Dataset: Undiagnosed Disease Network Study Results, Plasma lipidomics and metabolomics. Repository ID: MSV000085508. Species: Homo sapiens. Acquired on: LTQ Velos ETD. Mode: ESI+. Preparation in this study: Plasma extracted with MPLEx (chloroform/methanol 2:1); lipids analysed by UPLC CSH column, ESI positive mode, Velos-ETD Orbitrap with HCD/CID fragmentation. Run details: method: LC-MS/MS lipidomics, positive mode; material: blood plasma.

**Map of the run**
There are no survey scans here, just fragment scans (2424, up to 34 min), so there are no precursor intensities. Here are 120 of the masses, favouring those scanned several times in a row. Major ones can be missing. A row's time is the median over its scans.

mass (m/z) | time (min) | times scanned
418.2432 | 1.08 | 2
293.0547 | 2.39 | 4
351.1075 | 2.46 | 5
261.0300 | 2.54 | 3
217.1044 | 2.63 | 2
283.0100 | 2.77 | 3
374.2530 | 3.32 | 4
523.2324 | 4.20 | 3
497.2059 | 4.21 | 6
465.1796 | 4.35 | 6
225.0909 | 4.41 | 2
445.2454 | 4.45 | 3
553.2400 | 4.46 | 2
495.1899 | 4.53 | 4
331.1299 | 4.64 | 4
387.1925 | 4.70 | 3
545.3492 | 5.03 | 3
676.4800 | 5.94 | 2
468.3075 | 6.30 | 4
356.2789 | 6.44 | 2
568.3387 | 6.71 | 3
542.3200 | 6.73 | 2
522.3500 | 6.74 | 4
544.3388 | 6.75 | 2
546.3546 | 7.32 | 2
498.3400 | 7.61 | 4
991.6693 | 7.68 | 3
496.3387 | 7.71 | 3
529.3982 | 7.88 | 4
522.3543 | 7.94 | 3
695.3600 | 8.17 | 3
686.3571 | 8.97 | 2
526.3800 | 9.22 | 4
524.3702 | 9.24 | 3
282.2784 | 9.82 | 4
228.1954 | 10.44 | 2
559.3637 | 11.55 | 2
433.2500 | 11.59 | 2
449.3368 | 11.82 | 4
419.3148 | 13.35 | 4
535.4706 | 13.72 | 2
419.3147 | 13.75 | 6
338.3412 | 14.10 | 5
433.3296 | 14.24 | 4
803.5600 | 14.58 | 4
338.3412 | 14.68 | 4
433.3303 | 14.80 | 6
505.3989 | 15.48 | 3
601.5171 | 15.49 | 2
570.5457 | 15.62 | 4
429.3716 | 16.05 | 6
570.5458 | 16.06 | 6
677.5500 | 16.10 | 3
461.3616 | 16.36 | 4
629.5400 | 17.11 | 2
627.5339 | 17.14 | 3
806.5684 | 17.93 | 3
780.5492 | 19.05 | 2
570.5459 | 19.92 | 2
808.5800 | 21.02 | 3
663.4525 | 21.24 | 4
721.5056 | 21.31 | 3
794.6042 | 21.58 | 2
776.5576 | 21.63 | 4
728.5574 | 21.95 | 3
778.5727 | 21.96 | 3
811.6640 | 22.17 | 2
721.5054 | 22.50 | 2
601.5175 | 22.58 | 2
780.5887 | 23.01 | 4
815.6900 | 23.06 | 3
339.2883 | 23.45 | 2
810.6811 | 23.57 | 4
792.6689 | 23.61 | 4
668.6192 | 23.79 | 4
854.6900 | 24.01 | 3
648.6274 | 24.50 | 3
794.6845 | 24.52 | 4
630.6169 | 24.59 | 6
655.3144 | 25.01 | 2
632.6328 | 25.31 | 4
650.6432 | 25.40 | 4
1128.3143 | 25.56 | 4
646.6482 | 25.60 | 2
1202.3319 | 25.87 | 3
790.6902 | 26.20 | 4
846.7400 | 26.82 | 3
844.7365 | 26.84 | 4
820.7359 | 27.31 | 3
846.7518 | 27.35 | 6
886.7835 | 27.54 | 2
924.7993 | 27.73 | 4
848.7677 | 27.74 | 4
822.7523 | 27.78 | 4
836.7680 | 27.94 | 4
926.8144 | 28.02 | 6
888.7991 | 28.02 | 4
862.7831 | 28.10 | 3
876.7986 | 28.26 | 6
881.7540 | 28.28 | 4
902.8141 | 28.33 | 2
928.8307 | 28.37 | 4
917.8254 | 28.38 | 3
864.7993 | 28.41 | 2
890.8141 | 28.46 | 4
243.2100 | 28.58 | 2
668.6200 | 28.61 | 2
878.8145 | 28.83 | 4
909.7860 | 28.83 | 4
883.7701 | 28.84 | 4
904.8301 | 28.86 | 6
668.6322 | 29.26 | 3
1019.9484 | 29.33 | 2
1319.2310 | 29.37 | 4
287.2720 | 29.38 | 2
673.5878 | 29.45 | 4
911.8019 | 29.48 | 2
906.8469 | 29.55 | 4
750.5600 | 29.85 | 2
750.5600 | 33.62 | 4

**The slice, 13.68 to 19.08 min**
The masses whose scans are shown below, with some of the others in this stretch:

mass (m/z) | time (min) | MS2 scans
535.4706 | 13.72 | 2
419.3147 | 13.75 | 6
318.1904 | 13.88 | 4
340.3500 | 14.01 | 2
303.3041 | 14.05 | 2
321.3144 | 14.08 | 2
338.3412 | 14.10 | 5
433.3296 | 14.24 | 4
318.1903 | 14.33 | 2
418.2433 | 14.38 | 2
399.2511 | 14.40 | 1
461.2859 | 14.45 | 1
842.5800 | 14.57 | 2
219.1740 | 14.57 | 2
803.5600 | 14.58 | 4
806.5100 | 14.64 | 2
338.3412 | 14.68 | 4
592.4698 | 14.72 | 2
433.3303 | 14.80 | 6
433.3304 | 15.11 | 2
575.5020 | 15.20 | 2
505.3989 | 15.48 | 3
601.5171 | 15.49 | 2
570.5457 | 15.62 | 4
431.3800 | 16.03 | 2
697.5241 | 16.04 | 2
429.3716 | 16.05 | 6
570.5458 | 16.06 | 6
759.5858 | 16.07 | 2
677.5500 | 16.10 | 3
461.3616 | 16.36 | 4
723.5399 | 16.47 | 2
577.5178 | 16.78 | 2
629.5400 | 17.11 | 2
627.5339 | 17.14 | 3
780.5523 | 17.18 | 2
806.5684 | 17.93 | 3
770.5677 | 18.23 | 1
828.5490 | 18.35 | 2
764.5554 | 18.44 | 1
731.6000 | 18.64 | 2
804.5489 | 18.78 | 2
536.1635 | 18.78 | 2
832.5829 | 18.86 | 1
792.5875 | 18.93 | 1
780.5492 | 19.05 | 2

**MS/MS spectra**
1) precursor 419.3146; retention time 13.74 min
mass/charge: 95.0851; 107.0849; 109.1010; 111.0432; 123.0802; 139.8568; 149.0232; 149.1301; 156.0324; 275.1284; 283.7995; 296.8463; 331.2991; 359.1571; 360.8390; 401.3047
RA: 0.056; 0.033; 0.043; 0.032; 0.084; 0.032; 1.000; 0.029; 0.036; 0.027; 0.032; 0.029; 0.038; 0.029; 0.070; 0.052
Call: Composition C26H43O4+; not identified further. Likely class: Benzene and substituted derivatives.

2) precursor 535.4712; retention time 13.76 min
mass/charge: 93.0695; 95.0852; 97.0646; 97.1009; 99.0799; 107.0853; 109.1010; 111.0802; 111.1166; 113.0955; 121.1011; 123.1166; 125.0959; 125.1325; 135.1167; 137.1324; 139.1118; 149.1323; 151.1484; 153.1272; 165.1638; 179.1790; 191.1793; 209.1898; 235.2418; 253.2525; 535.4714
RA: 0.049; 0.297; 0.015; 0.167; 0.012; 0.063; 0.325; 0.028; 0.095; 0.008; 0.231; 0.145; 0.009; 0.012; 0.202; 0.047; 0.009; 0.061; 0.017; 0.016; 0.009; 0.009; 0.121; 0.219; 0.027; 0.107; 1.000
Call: Composition C34H63O4+; not identified further. Likely class: Glycerolipids.

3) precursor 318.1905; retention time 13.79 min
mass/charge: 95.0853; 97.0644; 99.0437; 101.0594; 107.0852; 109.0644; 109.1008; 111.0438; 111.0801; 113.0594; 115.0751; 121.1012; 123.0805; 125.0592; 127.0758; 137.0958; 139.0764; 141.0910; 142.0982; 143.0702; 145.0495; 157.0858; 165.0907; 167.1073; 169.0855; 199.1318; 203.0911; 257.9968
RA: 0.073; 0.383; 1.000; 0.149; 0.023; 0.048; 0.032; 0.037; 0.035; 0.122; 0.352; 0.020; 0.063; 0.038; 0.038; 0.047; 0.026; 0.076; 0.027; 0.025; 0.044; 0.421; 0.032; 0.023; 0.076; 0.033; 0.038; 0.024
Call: Ion C15H28NO6+, likely [M+NH4]+ of C15H24O6; structure open.

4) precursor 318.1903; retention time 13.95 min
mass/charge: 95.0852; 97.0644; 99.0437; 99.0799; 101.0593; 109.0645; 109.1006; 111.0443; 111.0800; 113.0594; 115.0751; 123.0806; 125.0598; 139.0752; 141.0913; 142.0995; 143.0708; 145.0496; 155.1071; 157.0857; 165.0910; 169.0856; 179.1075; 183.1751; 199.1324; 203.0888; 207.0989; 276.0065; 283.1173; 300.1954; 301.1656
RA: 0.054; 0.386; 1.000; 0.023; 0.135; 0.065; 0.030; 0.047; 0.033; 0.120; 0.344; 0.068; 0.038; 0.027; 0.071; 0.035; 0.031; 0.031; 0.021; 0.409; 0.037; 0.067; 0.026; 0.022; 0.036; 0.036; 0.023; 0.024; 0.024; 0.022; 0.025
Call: Composition C15H28NO6+; not identified further.

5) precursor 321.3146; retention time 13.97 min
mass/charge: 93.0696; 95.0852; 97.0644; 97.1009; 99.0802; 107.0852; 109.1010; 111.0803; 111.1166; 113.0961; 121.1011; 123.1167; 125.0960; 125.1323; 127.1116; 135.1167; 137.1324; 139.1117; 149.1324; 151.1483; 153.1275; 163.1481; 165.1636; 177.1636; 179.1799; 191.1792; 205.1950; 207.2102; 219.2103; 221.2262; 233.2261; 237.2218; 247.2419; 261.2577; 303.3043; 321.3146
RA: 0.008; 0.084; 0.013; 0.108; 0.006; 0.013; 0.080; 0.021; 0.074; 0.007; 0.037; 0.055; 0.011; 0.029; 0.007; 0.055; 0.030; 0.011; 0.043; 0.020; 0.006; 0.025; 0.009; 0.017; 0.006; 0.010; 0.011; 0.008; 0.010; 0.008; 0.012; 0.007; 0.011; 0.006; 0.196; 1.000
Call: Level 3: related to the [M+H-H2O]+ ion of Lactobacillic acid, CCCCCCC1CC1CCCCCCCCCC(=O)O, with +C3H6 (+42.0470 Da). That gives C22H41O+.

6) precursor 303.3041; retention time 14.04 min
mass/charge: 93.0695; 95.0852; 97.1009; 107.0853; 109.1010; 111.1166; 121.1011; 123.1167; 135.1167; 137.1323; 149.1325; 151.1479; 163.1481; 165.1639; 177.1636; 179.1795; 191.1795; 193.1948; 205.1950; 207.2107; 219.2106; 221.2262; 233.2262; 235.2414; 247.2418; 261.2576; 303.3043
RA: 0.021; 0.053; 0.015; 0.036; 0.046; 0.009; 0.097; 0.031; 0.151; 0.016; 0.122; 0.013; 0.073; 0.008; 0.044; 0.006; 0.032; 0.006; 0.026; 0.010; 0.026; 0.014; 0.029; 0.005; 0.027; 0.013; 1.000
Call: Composition C22H39+; not identified further. Possibly formed in the source.

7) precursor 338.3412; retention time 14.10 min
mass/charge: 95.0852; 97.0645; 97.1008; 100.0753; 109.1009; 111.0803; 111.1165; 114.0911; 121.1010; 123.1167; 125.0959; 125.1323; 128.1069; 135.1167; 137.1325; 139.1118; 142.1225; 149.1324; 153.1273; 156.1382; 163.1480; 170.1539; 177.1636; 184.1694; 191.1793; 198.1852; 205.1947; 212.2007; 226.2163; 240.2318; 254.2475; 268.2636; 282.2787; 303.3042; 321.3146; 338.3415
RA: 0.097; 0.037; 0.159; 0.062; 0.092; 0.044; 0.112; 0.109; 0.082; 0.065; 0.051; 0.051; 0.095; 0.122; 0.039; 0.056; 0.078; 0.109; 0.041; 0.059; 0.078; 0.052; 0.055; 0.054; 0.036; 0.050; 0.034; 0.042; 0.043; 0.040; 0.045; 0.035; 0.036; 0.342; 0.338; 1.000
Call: Lipid FA 22:1 amide (C22H43NO, [M+H]+), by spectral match. (fatty acid amide)

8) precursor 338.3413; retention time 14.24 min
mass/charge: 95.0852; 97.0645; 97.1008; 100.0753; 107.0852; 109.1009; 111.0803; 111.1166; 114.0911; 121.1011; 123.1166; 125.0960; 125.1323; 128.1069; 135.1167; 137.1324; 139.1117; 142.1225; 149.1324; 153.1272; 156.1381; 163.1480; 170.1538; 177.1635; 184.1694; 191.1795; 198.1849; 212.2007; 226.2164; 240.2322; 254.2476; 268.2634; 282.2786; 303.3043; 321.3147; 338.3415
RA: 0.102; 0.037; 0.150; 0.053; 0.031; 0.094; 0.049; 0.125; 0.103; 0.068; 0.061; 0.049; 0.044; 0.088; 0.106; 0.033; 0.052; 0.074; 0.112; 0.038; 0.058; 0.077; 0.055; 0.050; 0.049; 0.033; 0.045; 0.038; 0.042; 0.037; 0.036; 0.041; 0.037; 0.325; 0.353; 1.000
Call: FA 22:1 amide, C22H43NO, [M+H]+ (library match). The chain is known only by its carbons and double bonds. Class: fatty acid amide.

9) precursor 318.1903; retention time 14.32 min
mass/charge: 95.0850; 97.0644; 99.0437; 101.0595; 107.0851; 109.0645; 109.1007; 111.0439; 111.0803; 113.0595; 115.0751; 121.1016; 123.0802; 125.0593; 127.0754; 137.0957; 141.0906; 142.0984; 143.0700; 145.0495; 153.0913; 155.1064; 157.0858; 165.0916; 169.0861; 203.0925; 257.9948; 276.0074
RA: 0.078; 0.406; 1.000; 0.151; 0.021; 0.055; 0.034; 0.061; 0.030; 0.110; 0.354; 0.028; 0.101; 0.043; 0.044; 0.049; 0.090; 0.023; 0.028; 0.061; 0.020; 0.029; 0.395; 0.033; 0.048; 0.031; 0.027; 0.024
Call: Fragments: 99.0437 C5H7O2+, 97.0644 C6H9O+. Ion C15H28NO6+, likely [M+NH4]+ of C15H24O6; structure open.

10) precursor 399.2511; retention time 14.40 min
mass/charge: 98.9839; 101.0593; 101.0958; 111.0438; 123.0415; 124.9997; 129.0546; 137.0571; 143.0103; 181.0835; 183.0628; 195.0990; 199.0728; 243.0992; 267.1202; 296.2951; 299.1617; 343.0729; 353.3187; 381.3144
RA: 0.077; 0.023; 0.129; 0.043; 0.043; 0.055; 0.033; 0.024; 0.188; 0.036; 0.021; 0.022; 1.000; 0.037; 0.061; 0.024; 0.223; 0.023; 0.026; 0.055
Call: Assigned product ions: 299.1617 C12H28O6P+, 199.0728 C6H16O5P+, 143.0103 C2H8O5P+, 124.9997 C2H6O4P+, 101.0958 C6H13O+, 98.9839 H4O4P+. [M+H]+ of C18H39O7P. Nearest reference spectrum Tri(butoxyethyl)phosphate, CCCCOCCOP(=O)(OCCOCCCC)OCCOCCCC; the fit is partial, so an isomer is as likely. Class: Organic phosphoric acids and derivatives.

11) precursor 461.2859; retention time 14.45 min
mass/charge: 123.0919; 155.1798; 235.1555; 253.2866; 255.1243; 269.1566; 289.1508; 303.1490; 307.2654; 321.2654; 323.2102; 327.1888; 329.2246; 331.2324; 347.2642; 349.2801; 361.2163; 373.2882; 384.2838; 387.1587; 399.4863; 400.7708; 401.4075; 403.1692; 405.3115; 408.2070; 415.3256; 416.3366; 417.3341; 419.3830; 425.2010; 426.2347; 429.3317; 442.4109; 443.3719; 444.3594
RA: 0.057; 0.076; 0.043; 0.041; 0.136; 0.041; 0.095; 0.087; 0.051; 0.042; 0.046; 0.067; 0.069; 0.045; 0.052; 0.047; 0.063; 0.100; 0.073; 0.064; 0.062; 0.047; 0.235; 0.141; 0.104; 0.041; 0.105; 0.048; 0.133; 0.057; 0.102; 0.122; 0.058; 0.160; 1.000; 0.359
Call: Low-mass fragments fit 155.1798 C11H23+, 123.0919 C7H11N2+. No formula scored well. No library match.

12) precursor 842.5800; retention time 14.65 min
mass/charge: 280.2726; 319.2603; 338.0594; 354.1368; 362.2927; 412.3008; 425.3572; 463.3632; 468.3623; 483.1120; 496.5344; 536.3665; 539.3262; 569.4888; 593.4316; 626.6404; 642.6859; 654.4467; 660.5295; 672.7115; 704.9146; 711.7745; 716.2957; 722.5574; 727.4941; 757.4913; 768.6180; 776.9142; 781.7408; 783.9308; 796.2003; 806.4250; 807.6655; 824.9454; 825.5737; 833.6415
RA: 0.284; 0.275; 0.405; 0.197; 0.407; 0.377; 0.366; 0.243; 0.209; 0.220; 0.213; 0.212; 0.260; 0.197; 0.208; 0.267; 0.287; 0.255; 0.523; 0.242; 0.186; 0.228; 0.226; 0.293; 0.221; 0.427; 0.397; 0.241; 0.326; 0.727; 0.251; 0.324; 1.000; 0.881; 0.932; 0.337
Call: Ion formula probably C50H76N5O6+. Another ion of the same compound would help confirm this.

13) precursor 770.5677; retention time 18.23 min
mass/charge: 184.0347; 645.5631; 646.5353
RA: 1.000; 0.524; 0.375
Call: Ion formula probably C43H81NO8P+.

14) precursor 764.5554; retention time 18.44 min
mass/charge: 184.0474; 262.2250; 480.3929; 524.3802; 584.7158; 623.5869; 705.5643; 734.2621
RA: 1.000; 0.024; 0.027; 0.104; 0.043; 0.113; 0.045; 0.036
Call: Ion formula probably C44H79NO7P+. A better scan would help confirm this. Much of the strong signal is not assigned to this ion.

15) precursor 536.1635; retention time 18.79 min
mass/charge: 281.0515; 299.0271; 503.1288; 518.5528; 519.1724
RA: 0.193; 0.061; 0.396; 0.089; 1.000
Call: Likely siloxane background ion. A better scan would help confirm this.

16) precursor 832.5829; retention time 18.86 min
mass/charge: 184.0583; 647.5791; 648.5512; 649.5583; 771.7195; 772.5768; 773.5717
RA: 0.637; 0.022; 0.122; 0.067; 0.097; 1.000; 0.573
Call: Probably PC 40:7, C48H82NO8P, as [M+H]+.

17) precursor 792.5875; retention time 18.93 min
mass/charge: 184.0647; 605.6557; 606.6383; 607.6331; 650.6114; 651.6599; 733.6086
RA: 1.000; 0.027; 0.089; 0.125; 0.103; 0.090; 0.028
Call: Ion formula probably C46H83NO7P+. A better scan would help confirm this.

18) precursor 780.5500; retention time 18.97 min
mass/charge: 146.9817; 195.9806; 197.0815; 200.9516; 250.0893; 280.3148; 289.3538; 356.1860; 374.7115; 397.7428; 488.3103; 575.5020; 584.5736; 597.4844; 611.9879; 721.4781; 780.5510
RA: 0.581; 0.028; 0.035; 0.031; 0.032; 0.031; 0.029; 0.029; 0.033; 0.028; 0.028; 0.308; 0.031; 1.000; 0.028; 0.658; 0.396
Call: Mass differences fit C3H9N to 721.4781. Peaks explained: 721.4781 C39H71NaO8P+, 146.9817 C2H5NaO4P+. Ion C42H80NNaO8P+, likely [M+Na]+ of C42H80NO8P; structure open. Likely class: Glycerophospholipids.

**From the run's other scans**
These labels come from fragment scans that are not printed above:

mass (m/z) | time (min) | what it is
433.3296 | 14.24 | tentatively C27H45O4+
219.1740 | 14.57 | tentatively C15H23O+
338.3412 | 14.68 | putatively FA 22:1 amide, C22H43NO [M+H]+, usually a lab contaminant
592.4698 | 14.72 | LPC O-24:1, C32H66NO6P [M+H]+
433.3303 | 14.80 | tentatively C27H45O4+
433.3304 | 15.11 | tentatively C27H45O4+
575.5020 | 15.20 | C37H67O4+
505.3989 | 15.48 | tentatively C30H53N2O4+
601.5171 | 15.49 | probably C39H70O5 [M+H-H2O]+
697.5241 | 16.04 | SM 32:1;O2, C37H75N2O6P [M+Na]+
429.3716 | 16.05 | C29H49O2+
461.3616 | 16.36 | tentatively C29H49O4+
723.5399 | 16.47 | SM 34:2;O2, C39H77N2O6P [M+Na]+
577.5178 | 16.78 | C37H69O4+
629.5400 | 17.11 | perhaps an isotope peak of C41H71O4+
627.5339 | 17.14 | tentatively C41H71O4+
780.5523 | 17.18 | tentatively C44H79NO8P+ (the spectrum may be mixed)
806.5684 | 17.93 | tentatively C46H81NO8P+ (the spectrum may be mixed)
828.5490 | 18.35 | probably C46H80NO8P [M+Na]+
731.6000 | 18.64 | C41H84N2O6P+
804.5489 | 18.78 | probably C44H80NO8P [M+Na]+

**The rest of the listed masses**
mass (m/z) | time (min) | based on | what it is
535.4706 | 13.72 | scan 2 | C34H63O4+
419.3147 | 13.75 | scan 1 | C26H43O4+
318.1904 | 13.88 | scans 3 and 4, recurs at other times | probably C15H24O6 [M+NH4]+ (perhaps background, or a peak's tail)
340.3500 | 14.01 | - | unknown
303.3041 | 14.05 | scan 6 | C22H39+
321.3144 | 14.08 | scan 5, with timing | probably [M+H-NH3]+ of the molecule that gives 338.3412 (putatively FA 22:1 amide), usually a lab contaminant
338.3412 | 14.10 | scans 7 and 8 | putatively FA 22:1 amide, C22H43NO [M+H]+, usually a lab contaminant
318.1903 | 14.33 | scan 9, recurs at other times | probably C15H24O6 [M+NH4]+ (perhaps background, or a peak's tail)
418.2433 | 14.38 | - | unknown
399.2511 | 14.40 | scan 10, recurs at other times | tentatively Tri(butoxyethyl)phosphate or an isomer, C18H39O7P [M+H]+, usually a lab contaminant (perhaps background, or a peak's tail)
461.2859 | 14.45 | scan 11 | unknown
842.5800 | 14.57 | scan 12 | tentatively C50H76N5O6+
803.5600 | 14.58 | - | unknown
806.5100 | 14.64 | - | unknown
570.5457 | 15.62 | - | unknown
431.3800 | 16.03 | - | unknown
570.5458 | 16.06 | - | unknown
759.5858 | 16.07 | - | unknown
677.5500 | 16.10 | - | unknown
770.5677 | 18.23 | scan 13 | tentatively C43H81NO8P+
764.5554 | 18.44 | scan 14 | tentatively C44H79NO7P+ (the spectrum may be mixed)
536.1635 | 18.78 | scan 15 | probably a siloxane background ion
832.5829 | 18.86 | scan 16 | likely PC 40:7, C48H82NO8P [M+H]+
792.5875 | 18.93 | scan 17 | tentatively C46H83NO7P+
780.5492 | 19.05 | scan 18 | probably C42H80NO8P [M+Na]+

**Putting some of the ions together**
- At 14.10 min, 2 masses probably come from one molecule, putatively FA 22:1 amide (C22H43NO), usually a lab contaminant: 338.3412 [M+H]+ and 321.3144 [M+H-NH3]+.